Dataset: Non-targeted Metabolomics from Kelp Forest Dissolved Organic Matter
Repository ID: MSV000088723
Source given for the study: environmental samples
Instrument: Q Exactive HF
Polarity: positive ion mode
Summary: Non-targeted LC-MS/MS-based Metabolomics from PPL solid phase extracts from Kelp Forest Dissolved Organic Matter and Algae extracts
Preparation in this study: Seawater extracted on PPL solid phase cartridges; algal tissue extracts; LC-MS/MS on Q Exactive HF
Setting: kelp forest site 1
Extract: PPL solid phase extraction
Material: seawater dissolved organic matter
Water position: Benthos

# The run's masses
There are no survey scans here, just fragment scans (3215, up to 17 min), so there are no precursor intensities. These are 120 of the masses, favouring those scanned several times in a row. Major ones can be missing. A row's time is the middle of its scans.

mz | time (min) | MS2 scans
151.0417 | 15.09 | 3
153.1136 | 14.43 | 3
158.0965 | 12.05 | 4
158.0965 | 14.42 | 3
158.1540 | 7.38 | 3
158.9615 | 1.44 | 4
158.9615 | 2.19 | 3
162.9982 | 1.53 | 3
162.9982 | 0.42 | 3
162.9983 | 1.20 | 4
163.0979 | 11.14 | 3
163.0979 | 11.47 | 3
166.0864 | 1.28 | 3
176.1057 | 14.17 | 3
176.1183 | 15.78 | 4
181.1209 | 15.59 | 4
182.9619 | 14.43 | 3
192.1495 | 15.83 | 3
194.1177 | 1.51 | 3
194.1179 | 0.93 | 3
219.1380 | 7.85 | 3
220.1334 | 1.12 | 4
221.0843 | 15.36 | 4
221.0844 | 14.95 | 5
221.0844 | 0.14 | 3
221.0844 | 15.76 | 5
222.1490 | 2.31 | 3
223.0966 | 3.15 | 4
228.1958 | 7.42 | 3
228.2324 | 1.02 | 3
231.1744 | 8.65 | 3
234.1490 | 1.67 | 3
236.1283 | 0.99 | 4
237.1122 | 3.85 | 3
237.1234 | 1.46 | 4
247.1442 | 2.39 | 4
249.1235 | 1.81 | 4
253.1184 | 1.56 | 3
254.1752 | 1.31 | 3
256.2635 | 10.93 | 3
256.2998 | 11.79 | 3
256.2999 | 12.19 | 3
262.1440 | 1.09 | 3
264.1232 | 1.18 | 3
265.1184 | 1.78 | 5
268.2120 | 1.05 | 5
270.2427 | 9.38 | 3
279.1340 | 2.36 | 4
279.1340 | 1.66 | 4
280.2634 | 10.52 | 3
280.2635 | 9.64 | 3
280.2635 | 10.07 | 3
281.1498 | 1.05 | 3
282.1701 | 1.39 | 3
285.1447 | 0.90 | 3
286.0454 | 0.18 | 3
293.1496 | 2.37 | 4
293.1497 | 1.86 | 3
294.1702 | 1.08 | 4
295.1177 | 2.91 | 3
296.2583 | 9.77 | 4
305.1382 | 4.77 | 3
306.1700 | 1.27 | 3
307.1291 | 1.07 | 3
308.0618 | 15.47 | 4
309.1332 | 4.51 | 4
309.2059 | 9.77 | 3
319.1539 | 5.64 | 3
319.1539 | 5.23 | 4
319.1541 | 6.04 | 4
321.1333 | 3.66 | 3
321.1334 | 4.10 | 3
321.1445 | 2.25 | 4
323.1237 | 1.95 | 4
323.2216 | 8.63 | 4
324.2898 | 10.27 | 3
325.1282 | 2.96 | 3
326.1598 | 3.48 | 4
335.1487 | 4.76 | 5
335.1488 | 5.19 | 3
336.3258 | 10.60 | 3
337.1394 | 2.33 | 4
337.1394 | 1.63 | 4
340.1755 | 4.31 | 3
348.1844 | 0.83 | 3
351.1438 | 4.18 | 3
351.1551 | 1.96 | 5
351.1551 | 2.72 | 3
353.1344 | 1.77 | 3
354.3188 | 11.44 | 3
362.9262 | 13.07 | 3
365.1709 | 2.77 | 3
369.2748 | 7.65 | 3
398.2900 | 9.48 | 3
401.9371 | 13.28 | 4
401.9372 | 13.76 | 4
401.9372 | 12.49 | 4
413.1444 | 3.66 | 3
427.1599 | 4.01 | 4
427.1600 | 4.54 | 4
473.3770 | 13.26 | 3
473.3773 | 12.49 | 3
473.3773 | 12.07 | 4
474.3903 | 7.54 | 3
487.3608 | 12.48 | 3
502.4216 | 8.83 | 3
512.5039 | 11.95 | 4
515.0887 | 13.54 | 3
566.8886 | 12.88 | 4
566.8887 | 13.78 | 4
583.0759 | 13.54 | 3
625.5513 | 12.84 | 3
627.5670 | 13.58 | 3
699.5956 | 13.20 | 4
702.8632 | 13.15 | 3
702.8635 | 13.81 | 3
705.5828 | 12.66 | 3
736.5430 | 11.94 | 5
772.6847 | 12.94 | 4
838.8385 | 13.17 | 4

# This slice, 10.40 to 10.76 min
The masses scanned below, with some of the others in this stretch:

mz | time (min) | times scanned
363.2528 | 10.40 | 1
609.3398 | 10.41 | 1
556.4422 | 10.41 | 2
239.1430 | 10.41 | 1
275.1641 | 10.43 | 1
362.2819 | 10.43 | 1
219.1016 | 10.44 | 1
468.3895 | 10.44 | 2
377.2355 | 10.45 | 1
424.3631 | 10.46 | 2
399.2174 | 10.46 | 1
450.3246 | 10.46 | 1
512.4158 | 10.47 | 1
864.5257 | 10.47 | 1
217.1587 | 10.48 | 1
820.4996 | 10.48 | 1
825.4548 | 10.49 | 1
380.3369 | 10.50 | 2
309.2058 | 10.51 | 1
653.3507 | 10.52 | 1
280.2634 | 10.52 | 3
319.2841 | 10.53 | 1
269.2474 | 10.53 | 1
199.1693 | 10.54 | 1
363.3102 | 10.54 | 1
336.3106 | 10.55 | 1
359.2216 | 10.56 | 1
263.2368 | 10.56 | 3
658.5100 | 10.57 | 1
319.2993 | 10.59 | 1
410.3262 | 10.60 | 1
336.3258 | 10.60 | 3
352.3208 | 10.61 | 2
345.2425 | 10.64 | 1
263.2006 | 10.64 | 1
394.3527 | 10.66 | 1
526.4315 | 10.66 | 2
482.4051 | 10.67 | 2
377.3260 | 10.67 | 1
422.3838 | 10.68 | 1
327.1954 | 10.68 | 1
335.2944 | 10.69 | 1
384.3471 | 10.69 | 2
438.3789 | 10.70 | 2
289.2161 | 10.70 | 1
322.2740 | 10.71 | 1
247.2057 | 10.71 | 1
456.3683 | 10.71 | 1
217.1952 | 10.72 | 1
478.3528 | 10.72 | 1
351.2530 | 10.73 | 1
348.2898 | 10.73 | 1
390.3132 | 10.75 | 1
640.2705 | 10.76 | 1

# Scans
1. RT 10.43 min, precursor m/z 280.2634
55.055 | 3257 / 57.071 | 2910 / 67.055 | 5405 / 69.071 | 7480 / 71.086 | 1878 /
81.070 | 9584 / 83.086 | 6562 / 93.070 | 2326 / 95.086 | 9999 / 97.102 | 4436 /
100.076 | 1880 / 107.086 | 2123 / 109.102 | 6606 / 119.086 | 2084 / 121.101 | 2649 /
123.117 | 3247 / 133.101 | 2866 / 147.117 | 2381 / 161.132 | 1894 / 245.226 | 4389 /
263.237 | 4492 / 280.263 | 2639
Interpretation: Tentatively the lipid FA 18:2 amide (C18H33NO, [M+H]+).
Fragment ions: 55.055: C4H7+; 57.071: C4H9+; 67.055: C5H7+; 69.071: C5H9+; 71.086: C5H11+; 81.070: C6H9+ (C12H25NO lost); 83.086: C6H11+ (C12H23NO lost); 93.070: C7H9+ (C11H25NO lost); 95.086: C7H11+ (C11H23NO lost); 97.102: C7H13+ (C11H21NO lost); 100.076: C5H10NO+ (C13H24 lost); 107.086: C8H11+ (C10H23NO lost); 109.102: C8H13+ (C10H21NO lost); 119.086: C9H11+; 121.101: C9H13+ (C9H21NO lost); 123.117: C9H15+ (C9H19NO lost); 133.101: C10H13+; 147.117: C11H15+; 245.226: C18H29+ (H2O + NH3 lost); 263.237: C18H31O+ (NH3 lost); 280.263: precursor

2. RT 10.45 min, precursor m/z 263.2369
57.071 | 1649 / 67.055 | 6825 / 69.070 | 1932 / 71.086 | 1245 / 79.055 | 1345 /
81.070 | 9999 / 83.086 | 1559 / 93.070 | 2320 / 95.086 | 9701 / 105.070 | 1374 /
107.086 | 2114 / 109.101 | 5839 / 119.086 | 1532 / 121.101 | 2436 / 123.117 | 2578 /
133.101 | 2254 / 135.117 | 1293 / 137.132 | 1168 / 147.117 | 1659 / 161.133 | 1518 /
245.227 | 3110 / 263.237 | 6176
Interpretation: Comes out with scan 1, and together they fit one molecule, C18H33NO, as [M+H]+ there and [M+H-NH3]+ here. That would make the ion C18H31O+.
Fragment ions: 57.071: C4H9+; 67.055: C5H7+ (C13H24O lost); 69.070: C5H9+ (C13H22O lost); 71.086: C5H11+ (C13H20O lost); 79.055: C6H7+ (C12H24O lost); 81.070: C6H9+ (C12H22O lost); 83.086: C6H11+ (C12H20O lost); 93.070: C7H9+ (C11H22O lost); 95.086: C7H11+ (C11H20O lost); 105.070: C8H9+ (C10H22O lost); 107.086: C8H11+ (C10H20O lost); 109.101: C8H13+ (C10H18O lost); 119.086: C9H11+ (C9H20O lost); 121.101: C9H13+ (C9H18O lost); 123.117: C9H15+ (C9H16O lost); 133.101: C10H13+ (C8H18O lost); 135.117: C10H15+ (C8H16O lost); 137.132: C10H17+ (C8H14O lost); 147.117: C11H15+ (C7H16O lost); 161.133: C12H17+ (C6H14O lost); 245.227: C18H29+ (H2O lost); 263.237: precursor

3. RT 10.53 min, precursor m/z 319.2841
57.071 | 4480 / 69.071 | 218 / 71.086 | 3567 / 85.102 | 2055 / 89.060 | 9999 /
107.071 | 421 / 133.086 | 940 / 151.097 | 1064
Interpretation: Triethylene Glycol Monododecyl Ether, C18H38O4, [M+H]+, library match (level 2). SMILES CCCCCCCCCCCCOCCOCCOCCO Chain, branch and double-bond positions are not determined.
Fragment ions: 57.071: C4H9+; 71.086: C5H11+; 85.102: C6H13+; 107.071: C4H11O3+; 151.097: C6H15O4+ (C12H24 lost)

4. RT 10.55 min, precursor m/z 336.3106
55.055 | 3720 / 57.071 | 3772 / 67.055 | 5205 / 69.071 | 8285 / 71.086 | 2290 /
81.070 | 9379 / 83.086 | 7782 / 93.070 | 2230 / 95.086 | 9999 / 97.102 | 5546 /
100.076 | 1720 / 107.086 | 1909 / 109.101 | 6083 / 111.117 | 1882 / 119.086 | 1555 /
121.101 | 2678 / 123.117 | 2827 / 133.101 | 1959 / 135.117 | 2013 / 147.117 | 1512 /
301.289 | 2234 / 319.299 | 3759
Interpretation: Appears at about the same time as scan 3, and together they fit one molecule, C18H38O4, as [M+H]+ there and [M+NH4]+ here. So this ion is probably C18H42NO4+.
Fragment ions: 55.055: C4H7+; 57.071: C4H9+; 67.055: C5H7+; 69.071: C5H9+; 71.086: C5H11+; 81.070: C6H9+; 83.086: C6H11+; 93.070: C7H9+; 95.086: C7H11+; 97.102: C7H13+; 107.086: C8H11+; 109.101: C8H13+; 111.117: C8H15+; 119.086: C9H11+; 121.101: C9H13+; 123.117: C9H15+; 133.101: C10H13+; 135.117: C10H15+; 147.117: C11H15+

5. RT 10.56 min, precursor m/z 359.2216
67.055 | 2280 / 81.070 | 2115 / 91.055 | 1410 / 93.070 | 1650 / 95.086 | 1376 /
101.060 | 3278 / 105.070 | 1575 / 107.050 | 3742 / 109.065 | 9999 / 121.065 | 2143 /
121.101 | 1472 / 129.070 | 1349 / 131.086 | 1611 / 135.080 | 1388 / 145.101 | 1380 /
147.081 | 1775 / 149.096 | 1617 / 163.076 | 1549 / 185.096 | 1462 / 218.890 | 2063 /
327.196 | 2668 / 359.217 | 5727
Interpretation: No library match. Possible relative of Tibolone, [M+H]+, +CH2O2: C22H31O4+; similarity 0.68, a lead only. Candidate ion formulas, none certain: C22H31O4+, score 0.81. If C22H31O4+: assigned ions: 327.196 C21H27O3+, 185.096 C13H13O+, 163.076 C10H11O2+, 149.096 C10H13O+, 147.081 C10H11O+, 145.101 C11H13+, 135.080 C9H11O+, 131.086 C10H11+, 129.070 C10H9+, 121.101 C9H13+, 121.065 C8H9O+, 109.065 C7H9O+, 107.050 C7H7O+, 105.070 C8H9+, 101.060 C5H9O2+, 95.086 C7H11+, 93.070 C7H9+, 91.055 C7H7+, 81.070 C6H9+, 67.055 C5H7+. Neutral losses: CH4O to 327.196.

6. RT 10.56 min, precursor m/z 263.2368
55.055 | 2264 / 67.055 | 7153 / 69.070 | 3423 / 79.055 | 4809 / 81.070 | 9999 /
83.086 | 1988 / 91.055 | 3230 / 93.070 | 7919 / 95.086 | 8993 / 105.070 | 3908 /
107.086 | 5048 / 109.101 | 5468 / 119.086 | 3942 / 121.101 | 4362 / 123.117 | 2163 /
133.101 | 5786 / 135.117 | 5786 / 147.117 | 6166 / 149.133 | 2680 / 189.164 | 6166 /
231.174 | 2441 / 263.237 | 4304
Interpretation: Appears at about the same time as scan 1, and the two masses fit one molecule, C18H33NO, as [M+H]+ there and [M+H-NH3]+ here. That would make the ion C18H31O+.
Fragment ions: 55.055: C4H7+; 67.055: C5H7+ (C13H24O lost); 69.070: C5H9+ (C13H22O lost); 79.055: C6H7+ (C12H24O lost); 81.070: C6H9+ (C12H22O lost); 83.086: C6H11+ (C12H20O lost); 91.055: C7H7+ (C11H24O lost); 93.070: C7H9+ (C11H22O lost); 95.086: C7H11+ (C11H20O lost); 105.070: C8H9+ (C10H22O lost); 107.086: C8H11+ (C10H20O lost); 109.101: C8H13+ (C10H18O lost); 119.086: C9H11+ (C9H20O lost); 121.101: C9H13+ (C9H18O lost); 123.117: C9H15+ (C9H16O lost); 133.101: C10H13+ (C8H18O lost); 135.117: C10H15+ (C8H16O lost); 147.117: C11H15+ (C7H16O lost); 149.133: C11H17+ (C7H14O lost); 189.164: C14H21+ (C4H10O lost); 263.237: precursor

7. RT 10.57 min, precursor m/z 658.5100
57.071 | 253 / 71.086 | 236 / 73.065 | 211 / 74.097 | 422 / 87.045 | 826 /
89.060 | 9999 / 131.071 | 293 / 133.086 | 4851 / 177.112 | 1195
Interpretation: Ion C33H72NO11+, likely [M+NH4]+ of C33H68O11; structure open. Class: Organooxygen compounds.
Chance of each structure for C33H68O11 [M+NH4]+: 0.23 C13-Alcohol-10-ethoxylate, CCCCCCCCCCCCCOCCOCCOCCOCCOCCOCCOCCOCCOCCOCCO; 0.20 CCCCCCCCCCCC(C)OCCOCCOCCOCCOCCOCCOCCOCCOCCOCCO; 0.05 CC(C)CCCCCCCCCCOCCOCCOCCOCCOCCOCCOCCOCCOCCOCCO; 0.52 none of these
Fragment ions: 87.045: C4H7O2+; 89.060: C4H9O2+; 133.086: C6H13O3+; 177.112: C8H17O4+

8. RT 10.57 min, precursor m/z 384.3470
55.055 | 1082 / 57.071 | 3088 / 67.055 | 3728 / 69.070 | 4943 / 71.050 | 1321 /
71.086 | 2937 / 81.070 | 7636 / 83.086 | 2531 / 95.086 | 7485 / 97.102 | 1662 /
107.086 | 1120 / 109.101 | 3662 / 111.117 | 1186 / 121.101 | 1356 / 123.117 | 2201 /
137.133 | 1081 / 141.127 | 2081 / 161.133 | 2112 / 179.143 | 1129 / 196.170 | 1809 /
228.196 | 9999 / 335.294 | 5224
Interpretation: Ion C23H46NO3+, likely [M+H]+ of C23H45NO3; structure open.
Fragment ions: 55.055: C4H7+; 57.071: C4H9+; 67.055: C5H7+; 69.070: C5H9+; 71.050: C4H7O+; 71.086: C5H11+; 81.070: C6H9+; 83.086: C6H11+; 95.086: C7H11+; 97.102: C7H13+; 107.086: C8H11+; 109.101: C8H13+; 111.117: C8H15+; 121.101: C9H13+; 123.117: C9H15+; 137.133: C10H17+; 141.127: C9H17O+; 161.133: C12H17+; 179.143: C12H19O+; 196.170: C12H22NO+ (C11H24O2 lost); 228.196: C13H26NO2+ (C10H20O lost)

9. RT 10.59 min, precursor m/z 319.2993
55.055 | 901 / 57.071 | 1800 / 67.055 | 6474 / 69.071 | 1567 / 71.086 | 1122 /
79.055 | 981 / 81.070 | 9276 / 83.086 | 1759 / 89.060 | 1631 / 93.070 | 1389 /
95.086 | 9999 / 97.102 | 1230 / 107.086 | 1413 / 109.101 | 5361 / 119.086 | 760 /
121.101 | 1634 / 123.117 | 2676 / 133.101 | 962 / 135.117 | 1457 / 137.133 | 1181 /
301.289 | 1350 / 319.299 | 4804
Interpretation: Composition C22H39O+; not identified further. Class: Fatty Acyls.
Fragment ions: 55.055: C4H7+; 57.071: C4H9+; 67.055: C5H7+; 69.071: C5H9+; 71.086: C5H11+; 79.055: C6H7+; 81.070: C6H9+; 83.086: C6H11+; 93.070: C7H9+; 95.086: C7H11+; 97.102: C7H13+; 107.086: C8H11+; 109.101: C8H13+; 119.086: C9H11+; 121.101: C9H13+ (C13H26O lost); 123.117: C9H15+ (C13H24O lost); 133.101: C10H13+ (C12H26O lost); 135.117: C10H15+ (C12H24O lost); 137.133: C10H17+ (C12H22O lost); 301.289: C22H37+ (H2O lost); 319.299: precursor

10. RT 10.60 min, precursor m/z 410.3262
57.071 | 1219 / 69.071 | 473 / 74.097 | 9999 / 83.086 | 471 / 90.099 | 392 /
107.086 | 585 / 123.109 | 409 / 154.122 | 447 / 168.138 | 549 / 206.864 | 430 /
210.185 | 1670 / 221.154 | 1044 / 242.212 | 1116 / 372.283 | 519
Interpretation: Composition C24H44NO4+; not identified further.
Fragment ions: 57.071: C4H9+; 69.071: C5H9+; 74.097: C4H12N+; 83.086: C6H11+; 107.086: C8H11+; 154.122: C9H16NO+; 168.138: C10H18NO+; 210.185: C13H24NO+; 221.154: C14H21O2+ (C10H23NO2 lost); 242.212: C14H28NO2+ (C10H16O2 lost)

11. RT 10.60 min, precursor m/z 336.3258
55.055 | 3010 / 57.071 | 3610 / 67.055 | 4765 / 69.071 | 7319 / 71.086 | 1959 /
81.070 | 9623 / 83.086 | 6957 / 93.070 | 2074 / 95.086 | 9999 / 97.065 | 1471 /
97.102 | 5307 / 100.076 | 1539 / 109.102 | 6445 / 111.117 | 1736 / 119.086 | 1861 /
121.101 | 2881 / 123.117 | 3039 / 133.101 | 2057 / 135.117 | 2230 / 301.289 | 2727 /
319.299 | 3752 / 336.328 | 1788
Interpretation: Tentatively the lipid FA 22:2 amide (C22H41NO, [M+H]+).
Fragment ions: 55.055: C4H7+; 57.071: C4H9+; 67.055: C5H7+; 69.071: C5H9+; 71.086: C5H11+; 81.070: C6H9+; 83.086: C6H11+; 93.070: C7H9+; 95.086: C7H11+; 97.065: C6H9O+; 97.102: C7H13+; 100.076: C5H10NO+; 109.102: C8H13+; 111.117: C8H15+; 119.086: C9H11+; 121.101: C9H13+; 123.117: C9H15+; 133.101: C10H13+; 135.117: C10H15+; 301.289: C22H37+ (H2O + NH3 lost); 336.328: precursor

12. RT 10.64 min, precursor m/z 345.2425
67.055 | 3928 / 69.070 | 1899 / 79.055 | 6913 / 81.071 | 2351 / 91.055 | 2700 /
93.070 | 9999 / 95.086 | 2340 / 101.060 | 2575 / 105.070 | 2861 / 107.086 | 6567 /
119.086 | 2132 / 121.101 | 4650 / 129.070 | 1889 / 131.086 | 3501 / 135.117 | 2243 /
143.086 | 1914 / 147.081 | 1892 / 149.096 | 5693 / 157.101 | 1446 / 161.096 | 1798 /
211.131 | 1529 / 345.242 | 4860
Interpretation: Composition C22H33O3+; not identified further.
Fragment ions: 67.055: C5H7+; 69.070: C5H9+; 79.055: C6H7+; 81.071: C6H9+; 91.055: C7H7+; 93.070: C7H9+; 95.086: C7H11+; 101.060: C5H9O2+; 105.070: C8H9+; 107.086: C8H11+; 119.086: C9H11+; 121.101: C9H13+; 129.070: C10H9+; 131.086: C10H11+; 135.117: C10H15+; 143.086: C11H11+; 147.081: C10H11O+ (C12H22O2 lost); 149.096: C10H13O+ (C12H20O2 lost); 157.101: C12H13+ (C10H20O3 lost); 161.096: C11H13O+ (C11H20O2 lost); 345.242: precursor

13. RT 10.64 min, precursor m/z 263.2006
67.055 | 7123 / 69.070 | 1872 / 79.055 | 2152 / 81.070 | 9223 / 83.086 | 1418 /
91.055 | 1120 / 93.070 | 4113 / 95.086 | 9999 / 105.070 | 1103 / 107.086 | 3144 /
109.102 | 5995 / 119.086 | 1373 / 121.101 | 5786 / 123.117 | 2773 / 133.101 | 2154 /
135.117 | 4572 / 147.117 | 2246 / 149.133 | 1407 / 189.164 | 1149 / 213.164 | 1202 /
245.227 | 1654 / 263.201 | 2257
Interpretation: Composition C17H27O2+; not identified further.
Fragment ions: 67.055: C5H7+ (C12H20O2 lost); 69.070: C5H9+ (C12H18O2 lost); 79.055: C6H7+ (C11H20O2 lost); 81.070: C6H9+ (C11H18O2 lost); 83.086: C6H11+ (C11H16O2 lost); 91.055: C7H7+ (C10H20O2 lost); 93.070: C7H9+ (C10H18O2 lost); 95.086: C7H11+ (C10H16O2 lost); 105.070: C8H9+ (C9H18O2 lost); 107.086: C8H11+ (C9H16O2 lost); 109.102: C8H13+ (C9H14O2 lost); 119.086: C9H11+ (C8H16O2 lost); 121.101: C9H13+ (C8H14O2 lost); 123.117: C9H15+ (C8H12O2 lost); 133.101: C10H13+ (C7H14O2 lost); 135.117: C10H15+ (C7H12O2 lost); 147.117: C11H15+ (C6H12O2 lost); 149.133: C11H17+ (C6H10O2 lost); 189.164: C14H21+ (C3H6O2 lost); 213.164: C16H21+; 263.201: precursor

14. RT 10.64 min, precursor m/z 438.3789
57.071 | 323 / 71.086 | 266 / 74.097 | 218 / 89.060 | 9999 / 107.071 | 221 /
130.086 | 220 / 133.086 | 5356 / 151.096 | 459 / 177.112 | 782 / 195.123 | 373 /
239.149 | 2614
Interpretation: Ion C23H52NO6+, likely [M+NH4]+ of C23H48O6; structure open. Class: Organooxygen compounds.
Chance of each structure for C23H48O6 [M+NH4]+: 0.20 2-[2-[2-[2-(2-tridecoxyethoxy)ethoxy]ethoxy]ethoxy]ethanol, CCCCCCCCCCCCCOCCOCCOCCOCCOCCO; 0.11 CCCCCCCCCCCC(C)OCCOCCOCCOCCOCCO (in silico); 0.69 none of these
Fragment ions: 151.096: C6H15O4+; 239.149: C10H23O6+ (C13H29N lost)

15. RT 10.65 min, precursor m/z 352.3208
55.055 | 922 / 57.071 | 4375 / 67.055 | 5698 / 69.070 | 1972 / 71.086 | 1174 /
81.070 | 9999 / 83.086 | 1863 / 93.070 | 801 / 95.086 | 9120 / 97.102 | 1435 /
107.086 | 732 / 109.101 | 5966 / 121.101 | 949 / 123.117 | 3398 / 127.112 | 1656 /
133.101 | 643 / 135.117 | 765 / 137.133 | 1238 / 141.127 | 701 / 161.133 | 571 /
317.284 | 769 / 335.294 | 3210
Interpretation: Tentatively the lipid FA 22:3 (C22H38O2, [M+NH4]+).
Fragment ions: 55.055: C4H7+; 57.071: C4H9+; 67.055: C5H7+; 69.070: C5H9+; 71.086: C5H11+; 81.070: C6H9+; 83.086: C6H11+; 93.070: C7H9+; 95.086: C7H11+; 97.102: C7H13+; 107.086: C8H11+; 109.101: C8H13+; 121.101: C9H13+; 123.117: C9H15+; 127.112: C8H15O+; 133.101: C10H13+; 135.117: C10H15+; 137.133: C10H17+; 141.127: C9H17O+; 161.133: C12H17+

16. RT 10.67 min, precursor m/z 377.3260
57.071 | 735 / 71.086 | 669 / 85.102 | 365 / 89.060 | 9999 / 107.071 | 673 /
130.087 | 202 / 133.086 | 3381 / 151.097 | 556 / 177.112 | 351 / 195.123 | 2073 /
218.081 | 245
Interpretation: Tentatively 2-[2-[2-(2-tridecoxyethoxy)ethoxy]ethoxy]ethanol, CCCCCCCCCCCCCOCCOCCOCCOCCO or a related isomer (C21H44O5, [M+H]+). Class: Organooxygen compounds.
Fragment ions: 57.071: C4H9+; 71.086: C5H11+; 107.071: C4H11O3+; 151.097: C6H15O4+; 195.123: C8H19O5+ (C13H26 lost)

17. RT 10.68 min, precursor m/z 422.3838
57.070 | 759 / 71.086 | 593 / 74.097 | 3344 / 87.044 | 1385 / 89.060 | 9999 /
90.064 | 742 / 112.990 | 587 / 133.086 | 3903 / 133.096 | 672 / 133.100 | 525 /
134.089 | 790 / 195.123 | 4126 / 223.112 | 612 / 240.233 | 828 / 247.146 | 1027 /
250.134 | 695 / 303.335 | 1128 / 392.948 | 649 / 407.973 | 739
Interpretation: Tentative composition C23H52NO5+. Class: Organooxygen compounds.
Fragment ions: 57.070: C4H9+; 71.086: C5H11+; 87.044: C4H7O2+; 195.123: C8H19O5+

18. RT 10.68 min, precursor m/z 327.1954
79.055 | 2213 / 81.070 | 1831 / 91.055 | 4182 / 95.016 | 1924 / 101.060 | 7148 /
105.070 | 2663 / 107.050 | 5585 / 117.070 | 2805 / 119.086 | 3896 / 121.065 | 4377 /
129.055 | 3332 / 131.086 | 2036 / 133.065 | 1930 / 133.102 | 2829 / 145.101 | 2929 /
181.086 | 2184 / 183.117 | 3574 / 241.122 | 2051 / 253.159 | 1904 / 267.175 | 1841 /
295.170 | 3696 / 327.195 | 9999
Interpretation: Tentative composition C21H27O3+.
Fragment ions: 79.055: C6H7+; 81.070: C6H9+; 91.055: C7H7+; 101.060: C5H9O2+; 105.070: C8H9+; 107.050: C7H7O+; 117.070: C9H9+; 119.086: C9H11+; 121.065: C8H9O+; 129.055: C6H9O3+ (C15H18 lost); 131.086: C10H11+ (C11H16O3 lost); 133.065: C9H9O+ (C12H18O2 lost); 133.102: C10H13+ (C11H14O3 lost); 145.101: C11H13+ (C10H14O3 lost); 181.086: C10H13O3+ (C11H14 lost); 183.117: C14H15+ (C7H12O3 lost); 253.159: C18H21O+ (C3H6O2 lost); 267.175: C19H23O+ (C2H4O2 lost); 295.170: C20H23O2+ (CH4O lost); 327.195: precursor

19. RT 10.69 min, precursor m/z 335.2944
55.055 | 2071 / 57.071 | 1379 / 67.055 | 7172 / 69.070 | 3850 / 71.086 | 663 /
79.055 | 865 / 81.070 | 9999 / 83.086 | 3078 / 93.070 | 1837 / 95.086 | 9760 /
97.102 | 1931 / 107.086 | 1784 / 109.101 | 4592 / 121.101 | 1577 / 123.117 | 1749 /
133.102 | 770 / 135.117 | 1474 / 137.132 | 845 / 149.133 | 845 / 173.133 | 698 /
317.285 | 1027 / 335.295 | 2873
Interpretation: Composition C22H39O2+; not identified further.
Fragment ions: 55.055: C4H7+; 57.071: C4H9+; 67.055: C5H7+; 69.070: C5H9+; 71.086: C5H11+; 79.055: C6H7+; 81.070: C6H9+; 83.086: C6H11+; 93.070: C7H9+; 95.086: C7H11+; 97.102: C7H13+; 107.086: C8H11+; 109.101: C8H13+; 121.101: C9H13+; 123.117: C9H15+; 133.102: C10H13+; 135.117: C10H15+; 149.133: C11H17+ (C11H22O2 lost); 173.133: C13H17+; 317.285: C22H37O+ (H2O lost); 335.295: precursor

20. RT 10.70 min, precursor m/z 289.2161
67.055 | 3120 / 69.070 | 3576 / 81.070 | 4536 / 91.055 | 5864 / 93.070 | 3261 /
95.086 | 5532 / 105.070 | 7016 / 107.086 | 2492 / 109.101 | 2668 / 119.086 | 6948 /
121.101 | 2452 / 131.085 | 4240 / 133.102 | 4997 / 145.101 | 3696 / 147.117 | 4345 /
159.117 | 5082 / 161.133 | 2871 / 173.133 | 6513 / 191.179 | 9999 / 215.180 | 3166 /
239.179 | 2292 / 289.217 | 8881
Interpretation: Composition C19H29O2+; not identified further.
Fragment ions: 67.055: C5H7+; 69.070: C5H9+; 81.070: C6H9+; 91.055: C7H7+ (C12H22O2 lost); 93.070: C7H9+ (C12H20O2 lost); 95.086: C7H11+ (C12H18O2 lost); 105.070: C8H9+ (C11H20O2 lost); 107.086: C8H11+ (C11H18O2 lost); 109.101: C8H13+ (C11H16O2 lost); 119.086: C9H11+ (C10H18O2 lost); 121.101: C9H13+ (C10H16O2 lost); 131.085: C10H11+ (C9H18O2 lost); 133.102: C10H13+ (C9H16O2 lost); 145.101: C11H13+ (C8H16O2 lost); 147.117: C11H15+ (C8H14O2 lost); 159.117: C12H15+ (C7H14O2 lost); 161.133: C12H17+ (C7H12O2 lost); 173.133: C13H17+ (C6H12O2 lost); 191.179: C14H23+ (C5H6O2 lost); 215.180: C16H23+ (C3H6O2 lost); 289.217: precursor

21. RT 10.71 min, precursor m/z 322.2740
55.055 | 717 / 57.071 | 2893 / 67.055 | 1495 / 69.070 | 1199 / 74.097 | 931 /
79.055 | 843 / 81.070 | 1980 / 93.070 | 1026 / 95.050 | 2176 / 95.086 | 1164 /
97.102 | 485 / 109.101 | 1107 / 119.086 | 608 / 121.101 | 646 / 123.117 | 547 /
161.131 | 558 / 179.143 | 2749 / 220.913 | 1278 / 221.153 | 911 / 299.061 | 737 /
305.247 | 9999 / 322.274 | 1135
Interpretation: Composition C20H36NO2+; not identified further.
Fragment ions: 55.055: C4H7+; 57.071: C4H9+; 67.055: C5H7+; 69.070: C5H9+; 74.097: C4H12N+; 79.055: C6H7+; 81.070: C6H9+; 93.070: C7H9+; 95.050: C6H7O+; 95.086: C7H11+; 97.102: C7H13+; 109.101: C8H13+; 119.086: C9H11+; 121.101: C9H13+; 123.117: C9H15+ (C11H21NO2 lost); 179.143: C12H19O+ (C8H17NO lost); 305.247: C20H33O2+ (NH3 lost); 322.274: precursor

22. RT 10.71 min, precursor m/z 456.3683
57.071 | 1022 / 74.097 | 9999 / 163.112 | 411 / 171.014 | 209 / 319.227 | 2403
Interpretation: Tentative composition C26H50NO5+.
Fragment ions: 57.071: C4H9+; 74.097: C4H12N+; 163.112: C11H15O+

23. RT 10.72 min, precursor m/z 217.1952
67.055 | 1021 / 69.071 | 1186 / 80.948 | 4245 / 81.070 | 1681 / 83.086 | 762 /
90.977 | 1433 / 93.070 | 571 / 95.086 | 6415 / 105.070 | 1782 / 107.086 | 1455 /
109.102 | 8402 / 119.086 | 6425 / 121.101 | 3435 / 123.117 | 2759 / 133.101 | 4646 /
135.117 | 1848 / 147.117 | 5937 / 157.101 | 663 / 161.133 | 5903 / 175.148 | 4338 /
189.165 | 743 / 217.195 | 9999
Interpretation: Composition C16H25+; not identified further.
Fragment ions: 67.055: C5H7+ (C11H18 lost); 69.071: C5H9+ (C11H16 lost); 81.070: C6H9+ (C10H16 lost); 83.086: C6H11+ (C10H14 lost); 93.070: C7H9+ (C9H16 lost); 95.086: C7H11+ (C9H14 lost); 105.070: C8H9+ (C8H16 lost); 107.086: C8H11+ (C8H14 lost); 109.102: C8H13+ (C8H12 lost); 119.086: C9H11+ (C7H14 lost); 121.101: C9H13+ (C7H12 lost); 123.117: C9H15+ (C7H10 lost); 133.101: C10H13+ (C6H12 lost); 135.117: C10H15+ (C6H10 lost); 147.117: C11H15+ (C5H10 lost); 161.133: C12H17+ (C4H8 lost); 175.148: C13H19+ (C3H6 lost); 189.165: C14H21+ (C2H4 lost); 217.195: precursor

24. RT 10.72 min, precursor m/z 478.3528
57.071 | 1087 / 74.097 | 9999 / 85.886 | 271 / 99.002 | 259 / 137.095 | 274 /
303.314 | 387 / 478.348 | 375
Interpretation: Tentative composition C28H48NO5+.
Chance of each structure for C28H47NO5 [M+H]+: 0.12 CCCCNC(=O)CC(O)CC(O)CCC1C(C)C=CC2=CC(C)CC(OC(=O)C(C)CC)C21; 0.88 none of these
Fragment ions: 57.071: C4H9+; 74.097: C4H12N+

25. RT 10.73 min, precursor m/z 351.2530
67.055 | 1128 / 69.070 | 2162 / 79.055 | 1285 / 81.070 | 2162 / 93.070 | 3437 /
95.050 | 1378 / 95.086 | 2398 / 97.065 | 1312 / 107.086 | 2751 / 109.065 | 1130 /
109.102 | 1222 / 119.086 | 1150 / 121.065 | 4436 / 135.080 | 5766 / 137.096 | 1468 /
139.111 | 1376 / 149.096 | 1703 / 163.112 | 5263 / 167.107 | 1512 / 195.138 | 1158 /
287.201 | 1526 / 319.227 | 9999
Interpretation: Ion C21H35O4+, likely [M+H]+ of C21H34O4; structure open.
Fragment ions: 67.055: C5H7+; 69.070: C5H9+; 79.055: C6H7+; 81.070: C6H9+; 93.070: C7H9+; 95.050: C6H7O+; 95.086: C7H11+; 97.065: C6H9O+; 107.086: C8H11+; 109.065: C7H9O+; 109.102: C8H13+; 119.086: C9H11+; 121.065: C8H9O+; 135.080: C9H11O+; 137.096: C9H13O+; 139.111: C9H15O+; 149.096: C10H13O+; 163.112: C11H15O+ (C10H20O3 lost); 167.107: C10H15O2+ (C11H20O2 lost); 195.138: C12H19O2+ (C9H16O2 lost); 287.201: C19H27O2+; 319.227: C20H31O3+ (CH4O lost)

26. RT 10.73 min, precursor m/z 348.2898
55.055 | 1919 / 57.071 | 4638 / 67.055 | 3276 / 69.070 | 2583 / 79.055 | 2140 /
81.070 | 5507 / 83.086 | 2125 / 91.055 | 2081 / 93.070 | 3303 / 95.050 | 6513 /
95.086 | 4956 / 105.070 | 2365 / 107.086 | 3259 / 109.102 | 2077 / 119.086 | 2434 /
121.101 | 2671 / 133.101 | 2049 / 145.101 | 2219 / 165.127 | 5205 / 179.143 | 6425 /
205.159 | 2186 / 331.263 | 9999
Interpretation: Composition C22H38NO2+; not identified further.
Fragment ions: 55.055: C4H7+; 57.071: C4H9+; 67.055: C5H7+; 69.070: C5H9+; 79.055: C6H7+; 81.070: C6H9+; 83.086: C6H11+; 91.055: C7H7+; 93.070: C7H9+; 95.050: C6H7O+; 95.086: C7H11+; 105.070: C8H9+; 107.086: C8H11+; 109.102: C8H13+; 119.086: C9H11+; 121.101: C9H13+; 133.101: C10H13+; 145.101: C11H13+; 165.127: C11H17O+ (C11H21NO lost); 179.143: C12H19O+ (C10H19NO lost); 205.159: C14H21O+ (C8H17NO lost)

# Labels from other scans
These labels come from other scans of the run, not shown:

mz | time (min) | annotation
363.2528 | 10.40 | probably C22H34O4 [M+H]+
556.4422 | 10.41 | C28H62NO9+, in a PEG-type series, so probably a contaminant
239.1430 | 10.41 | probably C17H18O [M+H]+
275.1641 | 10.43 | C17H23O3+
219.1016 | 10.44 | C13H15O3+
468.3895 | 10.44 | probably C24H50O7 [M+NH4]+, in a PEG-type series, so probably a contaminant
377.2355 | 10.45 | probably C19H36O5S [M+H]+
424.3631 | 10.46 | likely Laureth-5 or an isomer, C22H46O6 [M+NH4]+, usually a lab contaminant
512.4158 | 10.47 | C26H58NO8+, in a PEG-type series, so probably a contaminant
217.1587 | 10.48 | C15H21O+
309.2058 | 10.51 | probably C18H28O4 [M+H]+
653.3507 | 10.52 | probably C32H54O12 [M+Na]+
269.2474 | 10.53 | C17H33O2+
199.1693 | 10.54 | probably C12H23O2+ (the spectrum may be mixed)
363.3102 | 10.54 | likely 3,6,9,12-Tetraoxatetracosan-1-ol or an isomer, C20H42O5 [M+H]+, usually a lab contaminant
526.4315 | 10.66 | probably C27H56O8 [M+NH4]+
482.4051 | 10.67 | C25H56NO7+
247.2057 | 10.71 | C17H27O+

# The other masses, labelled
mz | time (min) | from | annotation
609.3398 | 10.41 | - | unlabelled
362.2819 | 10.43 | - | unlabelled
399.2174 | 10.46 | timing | probably [M+Na]+ of the molecule that gives 377.2355 (C19H36O5S)
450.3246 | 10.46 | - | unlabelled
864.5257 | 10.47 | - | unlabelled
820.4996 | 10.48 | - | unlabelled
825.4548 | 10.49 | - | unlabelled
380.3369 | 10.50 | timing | probably [M+NH4]+ of the molecule that gives 363.3102 (likely 3,6,9,12-Tetraoxatetracosan-1-ol or an isomer), usually a lab contaminant
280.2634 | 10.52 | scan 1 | tentatively FA 18:2 amide, C18H33NO [M+H]+
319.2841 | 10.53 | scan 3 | putatively Triethylene Glycol Monododecyl Ether or an isomer, C18H38O4 [M+H]+, usually a lab contaminant
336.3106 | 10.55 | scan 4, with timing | probably [M+NH4]+ of the molecule that gives 319.2841 (putatively Triethylene Glycol Monododecyl Ether or an isomer), usually a lab contaminant
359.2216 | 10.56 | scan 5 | unlabelled
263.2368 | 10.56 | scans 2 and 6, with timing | probably [M+H-NH3]+ of the molecule that gives 280.2634 (tentatively FA 18:2 amide)
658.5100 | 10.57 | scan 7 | probably C33H68O11 [M+NH4]+
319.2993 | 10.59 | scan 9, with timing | probably [M+H-NH3]+ of the molecule that gives 336.3258 (tentatively FA 22:2 amide), usually a lab contaminant
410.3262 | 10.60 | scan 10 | C24H44NO4+
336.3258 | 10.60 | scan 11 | tentatively FA 22:2 amide, C22H41NO [M+H]+, usually a lab contaminant
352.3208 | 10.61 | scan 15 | tentatively FA 22:3, C22H38O2 [M+NH4]+
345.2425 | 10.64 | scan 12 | C22H33O3+
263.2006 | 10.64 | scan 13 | C17H27O2+
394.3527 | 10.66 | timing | probably [M+NH4]+ of the molecule that gives 377.3260 (C21H44O5), usually a lab contaminant
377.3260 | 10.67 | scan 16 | tentatively 2-[2-[2-(2-tridecoxyethoxy)ethoxy]ethoxy]ethanol or an isomer, C21H44O5 [M+H]+, usually a lab contaminant
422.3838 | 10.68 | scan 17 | tentatively C23H52NO5+
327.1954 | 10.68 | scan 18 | tentatively C21H27O3+
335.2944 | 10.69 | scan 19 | C22H39O2+
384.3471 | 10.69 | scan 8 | probably C23H45NO3 [M+H]+
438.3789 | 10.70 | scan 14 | probably C23H48O6 [M+NH4]+
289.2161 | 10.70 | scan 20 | C19H29O2+
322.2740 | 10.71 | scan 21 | C20H36NO2+
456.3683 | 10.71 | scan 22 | tentatively C26H50NO5+
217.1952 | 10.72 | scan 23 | C16H25+
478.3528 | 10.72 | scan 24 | tentatively C28H48NO5+
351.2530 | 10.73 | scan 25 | probably C21H34O4 [M+H]+
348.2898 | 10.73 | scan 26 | C22H38NO2+
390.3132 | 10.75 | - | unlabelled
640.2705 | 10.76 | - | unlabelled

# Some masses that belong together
- At 10.45 min, 2 masses probably come from one molecule, C19H36O5S: 377.2355 [M+H]+ and 399.2174 [M+Na]+.
- At 10.52 min, 2 masses probably come from one molecule, tentatively FA 18:2 amide (C18H33NO): 280.2634 [M+H]+ and 263.2368 [M+H-NH3]+.
- At 10.53 min, 2 masses probably come from one molecule, putatively Triethylene Glycol Monododecyl Ether or an isomer (C18H38O4), usually a lab contaminant: 319.2841 [M+H]+ and 336.3106 [M+NH4]+.
- At 10.54 min, 2 masses probably come from one molecule, likely 3,6,9,12-Tetraoxatetracosan-1-ol or an isomer (C20H42O5), usually a lab contaminant: 363.3102 [M+H]+ and 380.3369 [M+NH4]+.
- At 10.60 min, 2 masses probably come from one molecule, tentatively FA 22:2 amide (C22H41NO), usually a lab contaminant: 336.3258 [M+H]+ and 319.2993 [M+H-NH3]+.
- At 10.67 min, 2 masses probably come from one molecule, tentatively 2-[2-[2-(2-tridecoxyethoxy)ethoxy]ethoxy]ethanol or an isomer (C21H44O5), usually a lab contaminant: 377.3260 [M+H]+ and 394.3527 [M+NH4]+.